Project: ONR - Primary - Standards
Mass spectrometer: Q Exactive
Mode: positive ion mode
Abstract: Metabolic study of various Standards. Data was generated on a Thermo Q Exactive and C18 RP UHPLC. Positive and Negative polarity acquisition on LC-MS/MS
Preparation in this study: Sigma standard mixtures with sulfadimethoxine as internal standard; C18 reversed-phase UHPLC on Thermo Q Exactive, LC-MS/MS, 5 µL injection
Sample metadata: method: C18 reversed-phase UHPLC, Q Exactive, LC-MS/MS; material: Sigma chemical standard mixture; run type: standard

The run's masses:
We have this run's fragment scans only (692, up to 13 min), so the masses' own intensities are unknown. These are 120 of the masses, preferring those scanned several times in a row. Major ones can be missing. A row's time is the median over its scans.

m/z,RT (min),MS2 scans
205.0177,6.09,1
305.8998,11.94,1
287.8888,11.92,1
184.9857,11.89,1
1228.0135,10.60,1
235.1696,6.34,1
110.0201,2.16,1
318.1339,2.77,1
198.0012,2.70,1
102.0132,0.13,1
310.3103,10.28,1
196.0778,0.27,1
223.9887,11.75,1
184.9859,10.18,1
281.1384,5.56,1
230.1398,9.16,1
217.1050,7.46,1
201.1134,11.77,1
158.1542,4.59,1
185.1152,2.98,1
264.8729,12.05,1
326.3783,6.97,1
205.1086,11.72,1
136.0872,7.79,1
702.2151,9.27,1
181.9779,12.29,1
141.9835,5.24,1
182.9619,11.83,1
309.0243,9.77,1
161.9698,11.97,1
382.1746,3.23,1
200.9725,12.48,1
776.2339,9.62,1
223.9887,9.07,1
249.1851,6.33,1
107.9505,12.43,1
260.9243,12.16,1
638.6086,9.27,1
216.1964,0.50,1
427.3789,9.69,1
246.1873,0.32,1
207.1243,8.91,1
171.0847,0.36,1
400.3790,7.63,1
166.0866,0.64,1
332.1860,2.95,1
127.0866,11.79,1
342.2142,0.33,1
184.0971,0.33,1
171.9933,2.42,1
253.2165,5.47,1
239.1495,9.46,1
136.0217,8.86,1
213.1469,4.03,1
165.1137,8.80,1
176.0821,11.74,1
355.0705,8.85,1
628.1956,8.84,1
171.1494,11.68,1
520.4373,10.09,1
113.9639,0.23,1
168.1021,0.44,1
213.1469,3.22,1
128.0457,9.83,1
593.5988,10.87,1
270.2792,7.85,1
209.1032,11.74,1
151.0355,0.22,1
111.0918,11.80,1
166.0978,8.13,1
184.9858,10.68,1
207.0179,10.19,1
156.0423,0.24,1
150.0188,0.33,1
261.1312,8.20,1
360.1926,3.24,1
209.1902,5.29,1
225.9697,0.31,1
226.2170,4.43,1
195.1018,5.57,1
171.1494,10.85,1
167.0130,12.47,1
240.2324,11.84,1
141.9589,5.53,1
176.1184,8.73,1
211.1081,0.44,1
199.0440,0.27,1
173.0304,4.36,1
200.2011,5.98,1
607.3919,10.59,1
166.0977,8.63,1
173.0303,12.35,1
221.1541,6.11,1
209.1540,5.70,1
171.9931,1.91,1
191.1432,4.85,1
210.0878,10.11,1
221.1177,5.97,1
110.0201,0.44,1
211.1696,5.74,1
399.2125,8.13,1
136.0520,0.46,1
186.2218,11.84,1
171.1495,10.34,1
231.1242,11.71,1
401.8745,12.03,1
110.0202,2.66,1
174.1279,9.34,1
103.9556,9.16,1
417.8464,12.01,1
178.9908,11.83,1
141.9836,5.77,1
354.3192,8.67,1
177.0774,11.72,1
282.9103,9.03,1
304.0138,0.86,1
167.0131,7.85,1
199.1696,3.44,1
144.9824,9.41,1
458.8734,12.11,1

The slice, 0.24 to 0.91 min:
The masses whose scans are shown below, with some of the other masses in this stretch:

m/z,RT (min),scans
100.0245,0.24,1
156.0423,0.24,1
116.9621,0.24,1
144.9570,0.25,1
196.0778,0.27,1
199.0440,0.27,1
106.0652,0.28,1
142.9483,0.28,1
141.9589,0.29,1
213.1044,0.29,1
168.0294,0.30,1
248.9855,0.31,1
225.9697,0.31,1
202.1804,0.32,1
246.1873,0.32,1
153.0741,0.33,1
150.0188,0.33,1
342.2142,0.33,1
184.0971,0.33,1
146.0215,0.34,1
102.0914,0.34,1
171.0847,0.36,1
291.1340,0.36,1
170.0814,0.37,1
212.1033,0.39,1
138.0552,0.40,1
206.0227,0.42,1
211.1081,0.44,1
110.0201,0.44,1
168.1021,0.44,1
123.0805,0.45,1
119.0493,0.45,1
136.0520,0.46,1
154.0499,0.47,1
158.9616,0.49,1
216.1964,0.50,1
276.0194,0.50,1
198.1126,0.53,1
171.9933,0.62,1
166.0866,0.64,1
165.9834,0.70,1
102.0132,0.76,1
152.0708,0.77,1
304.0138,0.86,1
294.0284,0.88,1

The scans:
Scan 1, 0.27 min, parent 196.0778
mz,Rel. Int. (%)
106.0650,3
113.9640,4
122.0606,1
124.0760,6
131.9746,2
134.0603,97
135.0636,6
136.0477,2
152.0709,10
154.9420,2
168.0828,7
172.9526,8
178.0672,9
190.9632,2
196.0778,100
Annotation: No confident formula. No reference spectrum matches.

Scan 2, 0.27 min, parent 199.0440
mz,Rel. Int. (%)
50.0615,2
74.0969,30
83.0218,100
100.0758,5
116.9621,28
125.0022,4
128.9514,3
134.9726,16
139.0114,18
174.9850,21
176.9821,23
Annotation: [M+Na]+ of C4H8N4O4; best candidate, uncertain: Allantoic acid, NC(=O)NC(NC(N)=O)C(=O)O. The call may need more than this one scan.
Chance of each structure for C4H8N4O4 [M+Na]+: Allantoic acid, NC(=O)NC(NC(N)=O)C(=O)O: 0.61 | something else: 0.39
Peak formulas, by exact mass: 139.0114 = C3H4N2NaO3+ loss of CH4N2O

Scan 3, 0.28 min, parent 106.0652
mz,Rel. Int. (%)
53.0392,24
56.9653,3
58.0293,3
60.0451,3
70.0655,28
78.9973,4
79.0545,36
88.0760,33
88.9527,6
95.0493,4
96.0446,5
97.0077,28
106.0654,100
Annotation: Best ion formula, uncertain: C7H8N+.

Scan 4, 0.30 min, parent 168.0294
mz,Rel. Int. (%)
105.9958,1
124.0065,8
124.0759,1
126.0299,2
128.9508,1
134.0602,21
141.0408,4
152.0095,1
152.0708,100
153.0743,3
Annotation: The ion is C7H6NO4+. Another ion of the same compound would help confirm this. Much of the strong signal is not assigned to this ion.

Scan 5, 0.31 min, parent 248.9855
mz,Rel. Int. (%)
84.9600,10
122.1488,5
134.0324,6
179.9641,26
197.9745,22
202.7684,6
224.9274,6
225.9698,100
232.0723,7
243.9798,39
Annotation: Likely inorganic or metal-containing ion.

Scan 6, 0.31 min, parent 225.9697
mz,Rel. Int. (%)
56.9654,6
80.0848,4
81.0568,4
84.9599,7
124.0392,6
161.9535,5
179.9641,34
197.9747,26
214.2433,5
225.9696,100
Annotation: Precursor loses CO to 197.9747, CH2O2 to 179.9641, CH2O2 + H2O to 161.9535. No confident formula. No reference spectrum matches.

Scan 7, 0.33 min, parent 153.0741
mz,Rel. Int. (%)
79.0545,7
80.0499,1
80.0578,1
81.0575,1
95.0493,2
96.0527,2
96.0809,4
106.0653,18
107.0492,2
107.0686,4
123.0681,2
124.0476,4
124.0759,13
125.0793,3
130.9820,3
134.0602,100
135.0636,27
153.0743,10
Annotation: C8H10NO2+; most likely C8H9NO2 as [M+H]+. No structure assigned. What was isolated is the M+1 isotope of that ion.

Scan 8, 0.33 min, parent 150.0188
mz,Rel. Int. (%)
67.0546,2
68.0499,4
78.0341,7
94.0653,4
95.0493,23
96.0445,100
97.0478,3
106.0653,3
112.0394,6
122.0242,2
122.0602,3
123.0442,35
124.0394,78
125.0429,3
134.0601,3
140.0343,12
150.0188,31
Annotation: The ion is C7H4NO3+. Much of the strong signal is not assigned to this ion.

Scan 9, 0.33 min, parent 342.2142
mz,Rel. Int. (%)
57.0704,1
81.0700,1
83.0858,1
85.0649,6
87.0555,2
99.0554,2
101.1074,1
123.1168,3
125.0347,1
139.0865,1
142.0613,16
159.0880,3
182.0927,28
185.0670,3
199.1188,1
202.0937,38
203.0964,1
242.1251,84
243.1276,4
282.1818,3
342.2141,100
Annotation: No confident formula. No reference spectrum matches.

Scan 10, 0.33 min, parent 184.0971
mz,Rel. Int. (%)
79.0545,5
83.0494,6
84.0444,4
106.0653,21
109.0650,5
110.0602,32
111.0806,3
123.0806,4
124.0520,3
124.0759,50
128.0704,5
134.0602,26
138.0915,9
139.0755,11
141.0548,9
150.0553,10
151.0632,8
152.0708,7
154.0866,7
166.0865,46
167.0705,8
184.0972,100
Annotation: C9H14NO3+; most likely C9H13NO3 as [M+H]+. No structure assigned.
Peak formulas, by exact mass: 79.0545 = C6H7+ | 83.0494 = C5H7O+ | 84.0444 = C4H6NO+ | 106.0653 = C7H8N+ loss of C2H6O3 | 109.0650 = C7H9O+ loss of C2H5NO2 | 110.0602 = C6H8NO+ loss of C3H6O2 | 111.0806 = C7H11O+ loss of C2H3NO2 | 123.0806 = C8H11O+ loss of CH3NO2 | 124.0759 = C7H10NO+ loss of C2H4O2 | 128.0704 = C6H10NO2+ loss of C3H4O | 134.0602 = C8H8NO+ | 138.0915 = C8H12NO+ loss of CH2O2 | 139.0755 = C8H11O2+ loss of CH3NO | 141.0548 = C7H9O3+ loss of C2H5N | 150.0553 = C8H8NO2+ | 151.0632 = C8H9NO2+• | 152.0708 = C8H10NO2+ loss of CH4O | 154.0866 = C8H12NO2+ loss of CH2O | 166.0865 = C9H12NO2+ loss of H2O | 167.0705 = C9H11O3+ loss of NH3 | 184.0972 = C9H14NO3+ precursor

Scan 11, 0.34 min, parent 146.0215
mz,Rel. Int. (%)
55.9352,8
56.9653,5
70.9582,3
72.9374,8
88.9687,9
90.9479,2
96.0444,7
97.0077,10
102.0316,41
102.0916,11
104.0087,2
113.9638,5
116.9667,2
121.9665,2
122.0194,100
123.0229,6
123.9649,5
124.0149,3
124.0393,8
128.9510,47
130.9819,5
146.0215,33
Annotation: Precursor loses CO2 to 102.0316. No confident formula. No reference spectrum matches.

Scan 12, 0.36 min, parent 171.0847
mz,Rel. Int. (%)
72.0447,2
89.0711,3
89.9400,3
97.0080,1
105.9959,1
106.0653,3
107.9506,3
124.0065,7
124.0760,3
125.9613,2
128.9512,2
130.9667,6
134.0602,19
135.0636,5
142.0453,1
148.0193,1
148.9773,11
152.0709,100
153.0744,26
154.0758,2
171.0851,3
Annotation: Likely pyridoxine, Cc1ncc(CO)c(CO)c1O (C8H11NO3, [M+H]+). Class: Pyridines and derivatives. What was isolated is the M+1 isotope of that ion.

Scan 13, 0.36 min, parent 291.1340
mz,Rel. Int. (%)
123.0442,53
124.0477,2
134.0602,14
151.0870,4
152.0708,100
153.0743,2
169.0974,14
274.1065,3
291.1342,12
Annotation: C15H19N2O4+; most likely C15H18N2O4 as [M+H]+. No structure assigned.
Chance of each structure for C15H18N2O4 [M+H]+: Cc1ncc(CO)c(CNCc2ccc(O)c(O)c2)c1O (in silico): 0.16 | something else: 0.84
Peak formulas, by exact mass: 123.0442 = C7H7O2+ | 134.0602 = C8H8NO+ | 151.0870 = C8H11N2O+ | 152.0708 = C8H10NO2+ | 169.0974 = C8H13N2O2+ | 291.1342 = C15H19N2O4+ precursor

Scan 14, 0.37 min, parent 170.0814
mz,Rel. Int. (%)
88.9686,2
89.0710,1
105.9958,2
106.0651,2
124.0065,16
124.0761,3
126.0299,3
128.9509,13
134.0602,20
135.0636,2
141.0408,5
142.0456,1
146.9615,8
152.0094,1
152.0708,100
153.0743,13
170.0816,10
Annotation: Likely pyridoxine, Cc1ncc(CO)c(CO)c1O (C8H11NO3, [M+H]+). Class: Pyridines and derivatives. This scan alone may not settle the call.
Chance of each structure for C8H11NO3 [M+H]+: pyridoxine, Cc1ncc(CO)c(CO)c1O: 0.85 | something else: 0.15
Peak formulas, by exact mass: 134.0602 = C8H8NO+ loss of 2 H2O | 152.0708 = C8H10NO2+ loss of H2O | 170.0816 = C8H12NO3+ precursor

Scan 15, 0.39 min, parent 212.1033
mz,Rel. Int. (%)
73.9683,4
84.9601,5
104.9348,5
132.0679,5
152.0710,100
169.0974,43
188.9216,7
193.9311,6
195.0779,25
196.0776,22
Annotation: Precursor loses HNCO to 169.0974. Tentative formulas, best first: C9H14N3O3+ 0.91. If right, neutral C9H13N3O3, [M+H]+. Assuming C9H14N3O3+: assigned product ions: 169.0974 C8H13N2O2+, 152.0710 C8H10NO2+. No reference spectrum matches.

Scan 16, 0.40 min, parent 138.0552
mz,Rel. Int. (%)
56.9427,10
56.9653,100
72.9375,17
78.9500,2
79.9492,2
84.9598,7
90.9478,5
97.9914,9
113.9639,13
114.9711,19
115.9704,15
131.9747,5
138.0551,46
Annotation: The ion is C7H8NO2+. This scan alone may not settle the call. Much of the strong signal is not assigned to this ion.

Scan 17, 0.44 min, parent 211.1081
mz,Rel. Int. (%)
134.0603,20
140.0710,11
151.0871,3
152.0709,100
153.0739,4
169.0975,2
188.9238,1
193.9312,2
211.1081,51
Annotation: [M+H]+ of C10H14N2O3; best candidate, uncertain: CC(=O)NCc1c(CO)cnc(C)c1O. Class: Pyridines and derivatives.
Chance of each structure for C10H14N2O3 [M+H]+: CC(=O)NCc1c(CO)cnc(C)c1O: 0.65 | CC(=O)NCc1c(C)cc(C)n(O)c1=O: 0.04 | CC(=O)OCc1cnc(C)c(O)c1CN: 0.04 | something else: 0.27
Peak formulas, by exact mass: 134.0603 = C8H8NO+ loss of C2H7NO2 | 140.0710 = C7H10NO2+ loss of C3H5NO | 152.0709 = C8H10NO2+ loss of C2H5NO | 211.1081 = C10H15N2O3+ precursor

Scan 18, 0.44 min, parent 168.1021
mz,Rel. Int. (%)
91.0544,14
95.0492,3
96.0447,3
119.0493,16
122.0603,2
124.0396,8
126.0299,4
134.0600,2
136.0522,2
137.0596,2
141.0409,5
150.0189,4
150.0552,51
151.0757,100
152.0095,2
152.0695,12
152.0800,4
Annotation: The ion is C9H14NO2+.
Peak formulas, by exact mass: 91.0544 = C7H7+ loss of C2H7NO2 | 119.0493 = C8H7O+ | 124.0396 = C6H6NO2+ loss of C3H8 | 151.0757 = C9H11O2+ loss of NH3

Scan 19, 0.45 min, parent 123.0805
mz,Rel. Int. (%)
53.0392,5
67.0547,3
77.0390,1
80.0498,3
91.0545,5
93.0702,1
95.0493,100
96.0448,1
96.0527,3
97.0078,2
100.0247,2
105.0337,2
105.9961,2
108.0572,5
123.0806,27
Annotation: Best ion formula, uncertain: C8H11O+. The call may need more than this one scan.
Chance of each structure for C8H10O [M+H]+: 4-Ethylphenol, CCc1ccc(O)cc1: 0.24 | 2-Ethylphenol, CCc1ccccc1O: 0.04 | 3-Ethylphenol, CCc1cccc(O)c1: 0.03 | something else: 0.69
Peak formulas, by exact mass: 53.0392 = C4H5+ loss of C4H6O | 91.0545 = C7H7+ loss of CH4O | 95.0493 = C6H7O+ loss of C2H4 | 123.0806 = C8H11O+ precursor

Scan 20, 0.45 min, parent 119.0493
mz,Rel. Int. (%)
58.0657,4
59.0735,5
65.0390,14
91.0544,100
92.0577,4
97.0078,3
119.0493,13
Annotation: The ion is C8H7O+. Possibly formed in the source.
Peak formulas, by exact mass: 65.0390 = C5H5+ loss of C3H2O | 91.0544 = C7H7+ loss of CO | 119.0493 = C8H7O+ precursor

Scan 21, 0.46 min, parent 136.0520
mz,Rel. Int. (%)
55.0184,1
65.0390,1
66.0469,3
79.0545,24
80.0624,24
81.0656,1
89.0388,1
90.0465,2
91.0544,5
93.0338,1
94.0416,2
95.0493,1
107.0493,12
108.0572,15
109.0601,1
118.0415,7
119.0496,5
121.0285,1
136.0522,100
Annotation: Precursor loses H2O to 118.0415, CO to 108.0572, C2H2O to 94.0416. No confident formula. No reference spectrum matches.

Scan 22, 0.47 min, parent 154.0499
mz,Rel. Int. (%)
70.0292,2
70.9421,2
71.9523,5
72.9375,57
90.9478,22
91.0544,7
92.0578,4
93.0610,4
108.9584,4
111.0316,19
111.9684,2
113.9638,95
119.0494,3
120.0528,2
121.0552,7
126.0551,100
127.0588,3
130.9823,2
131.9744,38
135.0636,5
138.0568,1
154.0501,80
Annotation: Likely inorganic or metal-containing ion.

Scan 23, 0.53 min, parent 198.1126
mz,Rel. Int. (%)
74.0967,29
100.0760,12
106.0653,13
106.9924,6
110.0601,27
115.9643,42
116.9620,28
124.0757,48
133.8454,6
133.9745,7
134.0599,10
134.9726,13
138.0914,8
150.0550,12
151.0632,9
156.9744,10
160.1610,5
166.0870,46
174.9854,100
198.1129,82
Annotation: C10H16NO3+; most likely C10H15NO3 as [M+H]+. No structure assigned.

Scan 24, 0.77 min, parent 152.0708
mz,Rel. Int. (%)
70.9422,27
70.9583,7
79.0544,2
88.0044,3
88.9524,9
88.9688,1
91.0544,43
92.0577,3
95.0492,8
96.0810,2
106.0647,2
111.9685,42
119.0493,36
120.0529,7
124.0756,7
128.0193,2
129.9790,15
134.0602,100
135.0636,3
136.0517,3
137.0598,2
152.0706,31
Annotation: C8H10NO2+; most likely C8H9NO2 as [M+H]+. No structure assigned.
Chance of each structure for C8H9NO2 [M+H]+: N-Methylanthranilic Acid, CNc1ccccc1C(=O)O: 0.16 | 2-Amino-3-methylbenzoic acid, Cc1cccc(C(=O)O)c1N: 0.06 | something else: 0.78
Peak formulas, by exact mass: 91.0544 = C7H7+ loss of CH3NO2 | 95.0492 = C6H7O+ loss of C2H3NO | 124.0756 = C7H10NO+ loss of CO | 134.0602 = C8H8NO+ loss of H2O | 152.0706 = C8H10NO2+ precursor

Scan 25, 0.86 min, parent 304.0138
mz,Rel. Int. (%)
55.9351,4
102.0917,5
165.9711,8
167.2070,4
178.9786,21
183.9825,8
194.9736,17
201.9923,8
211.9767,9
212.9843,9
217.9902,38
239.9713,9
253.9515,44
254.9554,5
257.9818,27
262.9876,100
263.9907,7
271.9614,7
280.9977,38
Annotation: Likely inorganic or metal-containing ion.

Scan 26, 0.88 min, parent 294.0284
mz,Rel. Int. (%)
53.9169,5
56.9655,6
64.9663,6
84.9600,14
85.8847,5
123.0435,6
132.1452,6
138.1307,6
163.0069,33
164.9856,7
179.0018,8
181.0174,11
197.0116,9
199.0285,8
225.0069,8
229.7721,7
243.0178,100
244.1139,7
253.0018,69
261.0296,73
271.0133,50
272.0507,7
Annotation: Tentative formulas, best first: C9H12NO8S+ 0.20. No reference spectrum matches.

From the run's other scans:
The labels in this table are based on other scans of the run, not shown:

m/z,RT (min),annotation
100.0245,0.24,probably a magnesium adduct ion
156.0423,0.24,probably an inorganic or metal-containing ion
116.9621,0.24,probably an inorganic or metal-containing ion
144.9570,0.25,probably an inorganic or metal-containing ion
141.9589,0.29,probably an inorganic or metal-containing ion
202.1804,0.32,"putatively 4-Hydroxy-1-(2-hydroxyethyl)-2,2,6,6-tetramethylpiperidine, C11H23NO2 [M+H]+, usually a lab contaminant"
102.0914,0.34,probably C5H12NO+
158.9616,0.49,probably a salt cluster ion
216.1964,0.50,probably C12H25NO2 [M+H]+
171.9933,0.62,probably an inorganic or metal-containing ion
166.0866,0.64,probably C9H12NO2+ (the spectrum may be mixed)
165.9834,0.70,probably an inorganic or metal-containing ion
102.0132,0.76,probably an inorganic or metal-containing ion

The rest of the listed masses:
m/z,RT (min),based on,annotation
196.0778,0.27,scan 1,unlabelled
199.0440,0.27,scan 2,"tentatively Allantoic acid, C4H8N4O4 [M+Na]+"
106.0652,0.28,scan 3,tentatively C7H8N+
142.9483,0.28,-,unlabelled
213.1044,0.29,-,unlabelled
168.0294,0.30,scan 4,probably C7H6NO4+ (the spectrum may be mixed)
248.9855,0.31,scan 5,probably an inorganic or metal-containing ion
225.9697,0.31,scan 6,unlabelled
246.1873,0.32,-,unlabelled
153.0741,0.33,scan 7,perhaps an isotope peak of C8H10NO2+
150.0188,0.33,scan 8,probably C7H4NO3+ (the spectrum may be mixed)
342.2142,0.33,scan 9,unlabelled
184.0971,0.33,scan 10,probably C9H13NO3 [M+H]+
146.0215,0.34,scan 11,unlabelled
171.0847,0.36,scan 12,perhaps an isotope peak of C8H12NO3+
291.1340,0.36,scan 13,probably C15H18N2O4 [M+H]+
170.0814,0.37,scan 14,"likely pyridoxine, C8H11NO3 [M+H]+"
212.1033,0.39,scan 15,unlabelled
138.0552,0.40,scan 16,probably C7H8NO2+ (the spectrum may be mixed)
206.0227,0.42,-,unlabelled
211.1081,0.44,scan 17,"tentatively CC(=O)NCc1c(CO)cnc(C)c1O, C10H14N2O3 [M+H]+"
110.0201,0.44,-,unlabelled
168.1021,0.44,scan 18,C9H14NO2+
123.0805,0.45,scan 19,tentatively C8H11O+
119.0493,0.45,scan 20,C8H7O+
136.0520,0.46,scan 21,unlabelled
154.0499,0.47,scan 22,probably an inorganic or metal-containing ion
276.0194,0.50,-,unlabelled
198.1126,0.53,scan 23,probably C10H15NO3 [M+H]+
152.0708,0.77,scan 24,probably C8H9NO2 [M+H]+
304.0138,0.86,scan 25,probably an inorganic or metal-containing ion
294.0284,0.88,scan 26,unlabelled